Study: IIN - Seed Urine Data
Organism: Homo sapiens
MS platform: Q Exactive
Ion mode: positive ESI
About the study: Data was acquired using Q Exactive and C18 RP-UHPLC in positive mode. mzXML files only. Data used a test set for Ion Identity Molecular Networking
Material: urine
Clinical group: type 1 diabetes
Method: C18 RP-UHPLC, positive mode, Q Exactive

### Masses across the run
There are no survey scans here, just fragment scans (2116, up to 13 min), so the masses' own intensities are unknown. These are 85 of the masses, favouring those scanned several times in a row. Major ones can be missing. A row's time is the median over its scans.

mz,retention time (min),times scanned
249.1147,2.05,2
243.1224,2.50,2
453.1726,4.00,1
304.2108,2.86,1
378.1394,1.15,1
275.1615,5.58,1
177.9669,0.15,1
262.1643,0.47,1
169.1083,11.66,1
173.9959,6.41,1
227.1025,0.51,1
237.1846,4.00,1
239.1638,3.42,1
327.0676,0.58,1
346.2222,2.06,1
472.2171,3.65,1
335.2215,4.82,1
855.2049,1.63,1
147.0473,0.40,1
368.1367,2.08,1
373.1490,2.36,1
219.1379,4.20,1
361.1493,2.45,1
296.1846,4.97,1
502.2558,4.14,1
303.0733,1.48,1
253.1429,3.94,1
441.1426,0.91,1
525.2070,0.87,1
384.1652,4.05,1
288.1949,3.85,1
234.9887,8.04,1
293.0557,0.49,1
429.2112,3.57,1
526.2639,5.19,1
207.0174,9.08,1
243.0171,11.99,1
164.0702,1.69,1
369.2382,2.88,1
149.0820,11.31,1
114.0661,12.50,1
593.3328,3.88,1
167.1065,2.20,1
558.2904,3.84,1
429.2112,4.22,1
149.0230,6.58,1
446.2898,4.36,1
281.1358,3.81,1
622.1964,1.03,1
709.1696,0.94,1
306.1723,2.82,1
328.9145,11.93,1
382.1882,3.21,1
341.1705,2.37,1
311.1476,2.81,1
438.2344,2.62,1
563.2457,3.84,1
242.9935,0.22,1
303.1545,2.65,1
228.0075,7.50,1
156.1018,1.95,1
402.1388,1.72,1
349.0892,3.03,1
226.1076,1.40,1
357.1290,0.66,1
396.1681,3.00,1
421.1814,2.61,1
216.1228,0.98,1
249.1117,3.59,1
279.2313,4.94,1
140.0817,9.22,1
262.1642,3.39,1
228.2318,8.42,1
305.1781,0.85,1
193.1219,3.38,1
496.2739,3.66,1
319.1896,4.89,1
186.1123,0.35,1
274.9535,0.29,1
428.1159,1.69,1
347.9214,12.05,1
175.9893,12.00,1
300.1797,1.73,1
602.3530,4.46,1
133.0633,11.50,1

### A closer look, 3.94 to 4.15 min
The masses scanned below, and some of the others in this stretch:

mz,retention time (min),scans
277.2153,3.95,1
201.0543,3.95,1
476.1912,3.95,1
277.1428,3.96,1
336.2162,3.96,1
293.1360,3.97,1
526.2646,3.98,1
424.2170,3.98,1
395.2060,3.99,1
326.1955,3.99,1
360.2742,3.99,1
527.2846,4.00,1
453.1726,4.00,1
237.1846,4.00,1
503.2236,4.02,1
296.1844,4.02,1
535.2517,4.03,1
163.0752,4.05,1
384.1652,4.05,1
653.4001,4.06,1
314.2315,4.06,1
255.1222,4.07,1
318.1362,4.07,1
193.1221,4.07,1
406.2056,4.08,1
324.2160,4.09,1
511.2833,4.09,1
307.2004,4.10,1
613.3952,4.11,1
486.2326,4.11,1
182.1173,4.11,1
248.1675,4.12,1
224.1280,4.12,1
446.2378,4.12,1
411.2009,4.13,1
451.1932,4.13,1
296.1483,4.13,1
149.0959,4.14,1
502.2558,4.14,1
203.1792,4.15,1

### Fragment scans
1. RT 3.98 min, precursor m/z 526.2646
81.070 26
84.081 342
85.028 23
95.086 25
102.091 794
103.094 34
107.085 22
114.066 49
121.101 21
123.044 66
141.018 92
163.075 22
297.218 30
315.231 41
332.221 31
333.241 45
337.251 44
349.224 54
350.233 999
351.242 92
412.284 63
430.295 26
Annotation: Tentative composition C26H40NO10+. This spectrum alone may not be enough to confirm it. (p = 0.69).
Peak assignments:
350.233 C20H32NO4+
337.251 C24H33O+
333.241 C21H33O3+
315.231 C21H31O2+
141.018 C6H5O4+
123.044 C7H7O2+

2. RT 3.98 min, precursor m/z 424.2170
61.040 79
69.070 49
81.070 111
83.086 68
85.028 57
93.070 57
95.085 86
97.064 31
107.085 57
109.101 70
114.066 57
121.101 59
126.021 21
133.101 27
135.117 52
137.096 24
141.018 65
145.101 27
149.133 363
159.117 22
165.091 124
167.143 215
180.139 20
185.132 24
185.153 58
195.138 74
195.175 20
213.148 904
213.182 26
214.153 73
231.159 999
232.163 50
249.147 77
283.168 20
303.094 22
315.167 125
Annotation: Likely formula C18H30O10 ([M+NH4]+, ion C18H34NO10+). (p = 0.98).
Peak assignments:
315.167 C15H25NO6+•
231.159 C12H23O4+
213.148 C12H21O3+
195.138 C12H19O2+
185.153 C11H21O2+
167.143 C11H19O+
165.091 C10H13O2+
149.133 C11H17+
141.018 C6H5O4+
135.117 C10H15+
121.101 C9H13+
109.101 C8H13+
107.085 C8H11+
95.085 C7H11+
93.070 C7H9+
85.028 C4H5O2+
83.086 C6H11+
81.070 C6H9+
69.070 C5H9+

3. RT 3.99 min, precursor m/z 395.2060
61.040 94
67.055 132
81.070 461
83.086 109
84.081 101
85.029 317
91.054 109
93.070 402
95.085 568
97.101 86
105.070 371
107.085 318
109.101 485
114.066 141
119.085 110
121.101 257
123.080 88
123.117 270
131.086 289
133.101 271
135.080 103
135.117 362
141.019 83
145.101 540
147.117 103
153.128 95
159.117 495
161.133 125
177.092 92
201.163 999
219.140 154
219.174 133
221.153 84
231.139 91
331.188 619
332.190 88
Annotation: Mass differences fit C6H8O6 to 219.174. Fragments with one fitting formula: 161.133 C12H17+, 159.117 C12H15+, 153.128 C10H17O+, 147.117 C11H15+, 145.101 C11H13+, 135.117 C10H15+, 135.080 C9H11O+, 133.101 C10H13+, 131.086 C10H11+, 123.117 C9H15+, 121.101 C9H13+, 119.085 C9H11+, 114.066 C4H8N3O+, 109.101 C8H13+, 107.085 C8H11+, 105.070 C8H9+, 97.101 C7H13+, 95.085 C7H11+, 93.070 C7H9+, 91.054 C7H7+, 85.029 C4H5O2+, 84.081 C5H10N+, 83.086 C6H11+, 81.070 C6H9+, 67.055 C5H7+.

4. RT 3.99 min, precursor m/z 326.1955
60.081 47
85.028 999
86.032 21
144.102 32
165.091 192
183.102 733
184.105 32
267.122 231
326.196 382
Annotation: Fragments are those of a acylcarnitine. Mass fits CAR 10:3;O, C17H27NO5, as [M+H]+. The places of the oxygens and of any double bond are not determined.
Peak assignments:
326.196 C17H28NO5+ (precursor)
267.122 C14H19O5+
183.102 C10H15O3+
165.091 C10H13O2+
85.028 C4H5O2+
60.081 C3H10N+

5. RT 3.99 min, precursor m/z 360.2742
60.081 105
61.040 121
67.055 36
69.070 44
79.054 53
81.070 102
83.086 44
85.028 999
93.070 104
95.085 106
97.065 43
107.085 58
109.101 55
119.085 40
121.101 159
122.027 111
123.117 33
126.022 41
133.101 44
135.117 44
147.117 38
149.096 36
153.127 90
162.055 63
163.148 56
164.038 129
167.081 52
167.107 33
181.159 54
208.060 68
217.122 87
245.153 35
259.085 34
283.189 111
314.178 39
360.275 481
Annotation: [M+H]+ of CAR 12:0;O, C19H37NO5 (rule-based lipid annotation).
Peak assignments:
360.275 C19H38NO5+ (precursor)
283.189 C16H27O4+
181.159 C12H21O+
163.148 C12H19+
153.127 C10H17O+
135.117 C10H15+
133.101 C10H13+
121.101 C9H13+
109.101 C8H13+
107.085 C8H11+
97.065 C6H9O+
95.085 C7H11+
93.070 C7H9+
85.028 C4H5O2+
83.086 C6H11+
81.070 C6H9+
79.054 C6H7+
69.070 C5H9+
60.081 C3H10N+

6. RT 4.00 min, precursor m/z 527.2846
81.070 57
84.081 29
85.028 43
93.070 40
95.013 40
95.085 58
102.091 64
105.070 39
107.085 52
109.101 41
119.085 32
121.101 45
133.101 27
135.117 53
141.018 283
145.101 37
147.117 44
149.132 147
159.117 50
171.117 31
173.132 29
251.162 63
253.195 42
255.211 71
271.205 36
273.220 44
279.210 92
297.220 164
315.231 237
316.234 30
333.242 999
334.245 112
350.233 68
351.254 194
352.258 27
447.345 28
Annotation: Likely formula C27H42O10 ([M+H]+, ion C27H43O10+). (p = 0.94). Likely class: Steroids and steroid derivatives.
Chance of each structure for C27H42O10 [M+H]+:
CC12CC(=O)C3C(CCC4CC(OC5OC(C(=O)O)C(O)C(O)C5O)CCC43C)C1CCC2C(O)CO, p=0.08
CC12CCC(O)CC1CCC1C2CCC2(C)C1CCC2(O)C(=O)COC1OC(C(=O)O)C(O)C(O)C1O, p=0.04
other, p=0.88
Peak assignments:
351.254 C21H35O4+
333.242 C21H33O3+
315.231 C21H31O2+
297.220 C21H29O+
279.210 C21H27+
273.220 C19H29O+
255.211 C19H27+
253.195 C19H25+
159.117 C12H15+
149.132 C11H17+
147.117 C11H15+
141.018 C6H5O4+
135.117 C10H15+
121.101 C9H13+
109.101 C8H13+
107.085 C8H11+
95.085 C7H11+
95.013 C5H3O2+
85.028 C4H5O2+
81.070 C6H9+

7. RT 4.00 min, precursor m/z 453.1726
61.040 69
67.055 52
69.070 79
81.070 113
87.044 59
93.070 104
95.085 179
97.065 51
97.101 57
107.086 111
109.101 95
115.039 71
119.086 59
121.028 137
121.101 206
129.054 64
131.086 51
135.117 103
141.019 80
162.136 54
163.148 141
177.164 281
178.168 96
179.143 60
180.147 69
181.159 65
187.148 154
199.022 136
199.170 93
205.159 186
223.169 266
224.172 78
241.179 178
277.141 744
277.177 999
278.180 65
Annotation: Tentative composition C22H29O10+. This scan alone may not settle the call. (p = 0.61).
Peak assignments:
241.179 C14H25O3+
223.169 C14H23O2+
205.159 C14H21O+
199.170 C12H23O2+
187.148 C14H19+
181.159 C12H21O+
179.143 C12H19O+
177.164 C13H21+
163.148 C12H19+
141.019 C6H5O4+
135.117 C10H15+
131.086 C10H11+
129.054 C6H9O3+
121.101 C9H13+
121.028 C7H5O2+
119.086 C9H11+
115.039 C5H7O3+
109.101 C8H13+
107.086 C8H11+
97.101 C7H13+
97.065 C6H9O+
95.085 C7H11+
93.070 C7H9+
87.044 C4H7O2+
81.070 C6H9+
69.070 C5H9+
67.055 C5H7+

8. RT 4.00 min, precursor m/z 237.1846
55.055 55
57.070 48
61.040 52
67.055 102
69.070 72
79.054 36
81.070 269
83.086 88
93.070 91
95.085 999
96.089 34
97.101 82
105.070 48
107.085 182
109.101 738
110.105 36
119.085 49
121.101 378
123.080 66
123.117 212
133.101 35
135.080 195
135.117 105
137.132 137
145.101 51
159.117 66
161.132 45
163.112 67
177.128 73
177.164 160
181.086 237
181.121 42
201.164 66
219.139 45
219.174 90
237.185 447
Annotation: The ion is C15H25O2+. (p = 1.00).
Peak assignments:
237.185 C15H25O2+ (precursor)
219.174 C15H23O+
201.164 C15H21+
181.121 C11H17O2+
177.164 C13H21+
177.128 C12H17O+
163.112 C11H15O+
161.132 C12H17+
159.117 C12H15+
137.132 C10H17+
135.117 C10H15+
135.080 C9H11O+
123.117 C9H15+
123.080 C8H11O+
121.101 C9H13+
119.085 C9H11+
109.101 C8H13+
107.085 C8H11+
105.070 C8H9+
97.101 C7H13+
95.085 C7H11+
93.070 C7H9+
83.086 C6H11+
81.070 C6H9+
69.070 C5H9+
67.055 C5H7+
57.070 C4H9+
55.055 C4H7+

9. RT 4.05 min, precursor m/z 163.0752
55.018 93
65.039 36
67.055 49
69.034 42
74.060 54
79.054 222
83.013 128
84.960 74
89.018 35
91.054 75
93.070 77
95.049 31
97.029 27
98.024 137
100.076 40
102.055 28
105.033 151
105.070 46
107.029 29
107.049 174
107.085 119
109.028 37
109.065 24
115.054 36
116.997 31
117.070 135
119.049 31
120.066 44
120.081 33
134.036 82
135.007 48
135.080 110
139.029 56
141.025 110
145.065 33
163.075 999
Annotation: Formula only (level 4): ion C10H11O2+; adduct uncertain.
Peak assignments:
163.075 C10H11O2+ (precursor)
145.065 C10H9O+
135.080 C9H11O+
134.036 C8H6O2+•
119.049 C8H7O+
117.070 C9H9+
115.054 C9H7+
109.065 C7H9O+
109.028 C6H5O2+
107.085 C8H11+
107.049 C7H7O+
105.070 C8H9+
105.033 C7H5O+
97.029 C5H5O2+
95.049 C6H7O+
93.070 C7H9+
91.054 C7H7+
83.013 C4H3O2+
79.054 C6H7+
69.034 C4H5O+
67.055 C5H7+
65.039 C5H5+
55.018 C3H3O+

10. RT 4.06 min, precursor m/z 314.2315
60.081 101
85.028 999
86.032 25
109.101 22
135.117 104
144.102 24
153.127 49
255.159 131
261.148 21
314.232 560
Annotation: CAR 10:1, C17H32NO4, [M]+ (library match). (acylcarnitine).
Peak assignments:
314.232 C17H32NO4+ (precursor)
255.159 C14H23O4+
153.127 C10H17O+
135.117 C10H15+
85.028 C4H5O2+
60.081 C3H10N+

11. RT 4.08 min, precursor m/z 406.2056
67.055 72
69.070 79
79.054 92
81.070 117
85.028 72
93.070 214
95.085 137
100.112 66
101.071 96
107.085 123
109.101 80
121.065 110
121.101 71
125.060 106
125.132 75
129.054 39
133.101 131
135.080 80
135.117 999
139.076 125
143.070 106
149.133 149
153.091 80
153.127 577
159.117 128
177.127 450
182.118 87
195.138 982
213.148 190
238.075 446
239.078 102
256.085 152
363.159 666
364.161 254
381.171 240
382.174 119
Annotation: The ion is C18H32NO9+. (p = 1.00).
Peak assignments:
213.148 C12H21O3+
195.138 C12H19O2+
182.118 C10H16NO2+
177.127 C12H17O+
159.117 C12H15+
153.127 C10H17O+
153.091 C9H13O2+
149.133 C11H17+
143.070 C7H11O3+
139.076 C8H11O2+
135.117 C10H15+
135.080 C9H11O+
133.101 C10H13+
125.132 C9H17+
125.060 C7H9O2+
121.101 C9H13+
121.065 C8H9O+
109.101 C8H13+
107.085 C8H11+
95.085 C7H11+
93.070 C7H9+
85.028 C4H5O2+
81.070 C6H9+
79.054 C6H7+
69.070 C5H9+
67.055 C5H7+

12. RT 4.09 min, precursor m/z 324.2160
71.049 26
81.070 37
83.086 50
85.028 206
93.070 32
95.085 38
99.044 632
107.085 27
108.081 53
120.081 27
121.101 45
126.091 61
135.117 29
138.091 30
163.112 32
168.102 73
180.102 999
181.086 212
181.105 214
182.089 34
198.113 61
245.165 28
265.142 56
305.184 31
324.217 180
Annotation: Tentative composition C18H30NO4+. (p = 0.80).
Peak assignments:
324.217 C18H30NO4+ (precursor)
265.142 C15H21O4+
198.113 C10H16NO3+
181.086 C10H13O3+
180.102 C10H14NO2+
168.102 C9H14NO2+
126.091 C7H12NO+
121.101 C9H13+
108.081 C7H10N+
99.044 C5H7O2+
85.028 C4H5O2+
83.086 C6H11+

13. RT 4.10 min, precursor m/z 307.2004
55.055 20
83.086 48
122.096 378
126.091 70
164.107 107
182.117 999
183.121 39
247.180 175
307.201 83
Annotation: Tentative composition C17H27N2O3+. (p = 0.51).
Peak assignments:
307.201 C17H27N2O3+ (precursor)
247.180 C15H23N2O+
182.117 C10H16NO2+
164.107 C10H14NO+
126.091 C7H12NO+
122.096 C8H12N+
83.086 C6H11+

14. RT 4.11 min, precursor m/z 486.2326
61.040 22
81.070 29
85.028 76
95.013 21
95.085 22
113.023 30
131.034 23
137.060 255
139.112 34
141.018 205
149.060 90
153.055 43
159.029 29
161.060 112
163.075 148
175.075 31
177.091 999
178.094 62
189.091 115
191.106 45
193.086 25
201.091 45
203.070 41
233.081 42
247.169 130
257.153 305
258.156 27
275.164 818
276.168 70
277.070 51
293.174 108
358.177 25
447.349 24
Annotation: Likely formula C23H32O10 ([M+NH4]+, ion C23H36NO10+). (p = 0.98).
Peak assignments:
293.174 C17H25O4+
275.164 C17H23O3+
257.153 C17H21O2+
247.169 C16H23O2+
233.081 C13H13O4+
203.070 C12H11O3+
201.091 C13H13O2+
191.106 C12H15O2+
189.091 C12H13O2+
177.091 C11H13O2+
163.075 C10H11O2+
161.060 C10H9O2+
153.055 C8H9O3+
149.060 C9H9O2+
141.018 C6H5O4+
137.060 C8H9O2+
85.028 C4H5O2+

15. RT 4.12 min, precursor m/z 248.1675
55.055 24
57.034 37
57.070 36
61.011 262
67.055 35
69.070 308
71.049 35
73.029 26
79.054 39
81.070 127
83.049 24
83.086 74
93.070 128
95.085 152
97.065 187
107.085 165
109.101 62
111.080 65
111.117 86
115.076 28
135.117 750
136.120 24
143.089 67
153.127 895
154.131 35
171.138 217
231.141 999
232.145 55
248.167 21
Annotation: The ion is C12H26NO2S+. (p = 0.98).
Peak assignments:
248.167 C12H26NO2S+ (precursor)
231.141 C12H23O2S+
171.138 C10H19O2+
153.127 C10H17O+
143.089 C8H15S+
135.117 C10H15+
111.117 C8H15+
111.080 C7H11O+
109.101 C8H13+
107.085 C8H11+
97.065 C6H9O+
95.085 C7H11+
93.070 C7H9+
83.086 C6H11+
81.070 C6H9+
69.070 C5H9+
61.011 C2H5S+

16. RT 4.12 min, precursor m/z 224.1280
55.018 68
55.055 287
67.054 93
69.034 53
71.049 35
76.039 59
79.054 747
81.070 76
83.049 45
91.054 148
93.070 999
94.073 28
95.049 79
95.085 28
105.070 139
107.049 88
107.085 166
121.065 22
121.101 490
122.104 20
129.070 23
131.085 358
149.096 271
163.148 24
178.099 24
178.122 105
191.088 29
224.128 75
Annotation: The ion is C12H18NO3+. (p = 1.00). Likely class: Carboxylic acids and derivatives.
Peak assignments:
224.128 C12H18NO3+ (precursor)
178.122 C11H16NO+
149.096 C10H13O+
131.085 C10H11+
121.101 C9H13+
107.085 C8H11+
107.049 C7H7O+
105.070 C8H9+
95.049 C6H7O+
93.070 C7H9+
91.054 C7H7+
83.049 C5H7O+
81.070 C6H9+
79.054 C6H7+
76.039 C2H6NO2+
69.034 C4H5O+
67.054 C5H7+
55.055 C4H7+
55.018 C3H3O+

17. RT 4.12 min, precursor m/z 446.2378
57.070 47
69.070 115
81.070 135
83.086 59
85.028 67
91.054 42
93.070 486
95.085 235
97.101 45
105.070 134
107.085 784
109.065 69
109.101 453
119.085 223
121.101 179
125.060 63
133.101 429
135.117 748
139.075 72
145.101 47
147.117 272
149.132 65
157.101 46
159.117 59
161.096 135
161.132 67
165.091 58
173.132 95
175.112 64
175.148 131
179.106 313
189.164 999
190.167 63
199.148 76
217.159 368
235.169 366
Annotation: Likely formula C21H32O9 ([M+NH4]+, ion C21H36NO9+). (p = 0.97). Likely class: Prenol lipids.
Peak assignments:
235.169 C15H23O2+
217.159 C15H21O+
199.148 C15H19+
189.164 C14H21+
179.106 C11H15O2+
175.148 C13H19+
175.112 C12H15O+
173.132 C13H17+
165.091 C10H13O2+
161.132 C12H17+
161.096 C11H13O+
159.117 C12H15+
157.101 C12H13+
149.132 C11H17+
147.117 C11H15+
145.101 C11H13+
139.075 C8H11O2+
135.117 C10H15+
133.101 C10H13+
125.060 C7H9O2+
121.101 C9H13+
119.085 C9H11+
109.101 C8H13+
109.065 C7H9O+
107.085 C8H11+
105.070 C8H9+
97.101 C7H13+
95.085 C7H11+
93.070 C7H9+
91.054 C7H7+
85.028 C4H5O2+
83.086 C6H11+
81.070 C6H9+
69.070 C5H9+
57.070 C4H9+

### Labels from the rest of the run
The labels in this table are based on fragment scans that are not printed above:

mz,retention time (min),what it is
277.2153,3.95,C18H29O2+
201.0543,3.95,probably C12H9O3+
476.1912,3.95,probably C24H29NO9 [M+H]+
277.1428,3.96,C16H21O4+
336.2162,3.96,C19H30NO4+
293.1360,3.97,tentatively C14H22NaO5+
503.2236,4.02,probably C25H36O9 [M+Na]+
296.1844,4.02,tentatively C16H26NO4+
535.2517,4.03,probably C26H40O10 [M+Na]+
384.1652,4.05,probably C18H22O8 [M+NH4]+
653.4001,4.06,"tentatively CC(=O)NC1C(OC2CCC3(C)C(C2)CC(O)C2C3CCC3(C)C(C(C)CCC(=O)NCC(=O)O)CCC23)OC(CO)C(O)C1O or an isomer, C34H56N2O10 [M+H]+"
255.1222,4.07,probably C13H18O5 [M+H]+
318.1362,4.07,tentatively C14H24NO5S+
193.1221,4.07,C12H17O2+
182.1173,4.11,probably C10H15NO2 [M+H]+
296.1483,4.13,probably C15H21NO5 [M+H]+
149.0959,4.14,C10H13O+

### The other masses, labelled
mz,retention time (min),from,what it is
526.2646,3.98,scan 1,tentatively C26H40NO10+
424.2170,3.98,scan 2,probably C18H30O10 [M+NH4]+
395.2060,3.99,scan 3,unassigned
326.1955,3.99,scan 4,"CAR 10:3;O, C17H27NO5 [M+H]+"
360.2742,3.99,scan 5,"CAR 12:0;O, C19H37NO5 [M+H]+"
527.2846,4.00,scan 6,probably C27H42O10 [M+H]+
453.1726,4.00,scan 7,tentatively C22H29O10+
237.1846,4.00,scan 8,C15H25O2+
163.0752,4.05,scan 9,C10H11O2+
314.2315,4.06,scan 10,"putatively CAR 10:1, C17H32NO4 [M]+"
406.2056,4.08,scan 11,C18H32NO9+
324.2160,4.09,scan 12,tentatively C18H30NO4+
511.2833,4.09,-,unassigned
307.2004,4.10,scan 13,tentatively C17H27N2O3+
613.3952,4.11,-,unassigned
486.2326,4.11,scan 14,probably C23H32O10 [M+NH4]+
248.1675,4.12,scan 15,C12H26NO2S+
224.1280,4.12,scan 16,C12H18NO3+
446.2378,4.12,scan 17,probably C21H32O9 [M+NH4]+
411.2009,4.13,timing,probably [M+H-H2O]+ of the molecule that gives 446.2378 (C21H32O9)
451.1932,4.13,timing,probably [M+Na]+ of the molecule that gives 446.2378 (C21H32O9)
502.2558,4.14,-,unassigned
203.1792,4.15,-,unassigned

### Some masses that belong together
- At 4.12 min, 3 masses probably come from one molecule, C21H32O9: 446.2378 [M+NH4]+, 451.1932 [M+Na]+ and 411.2009 [M+H-H2O]+.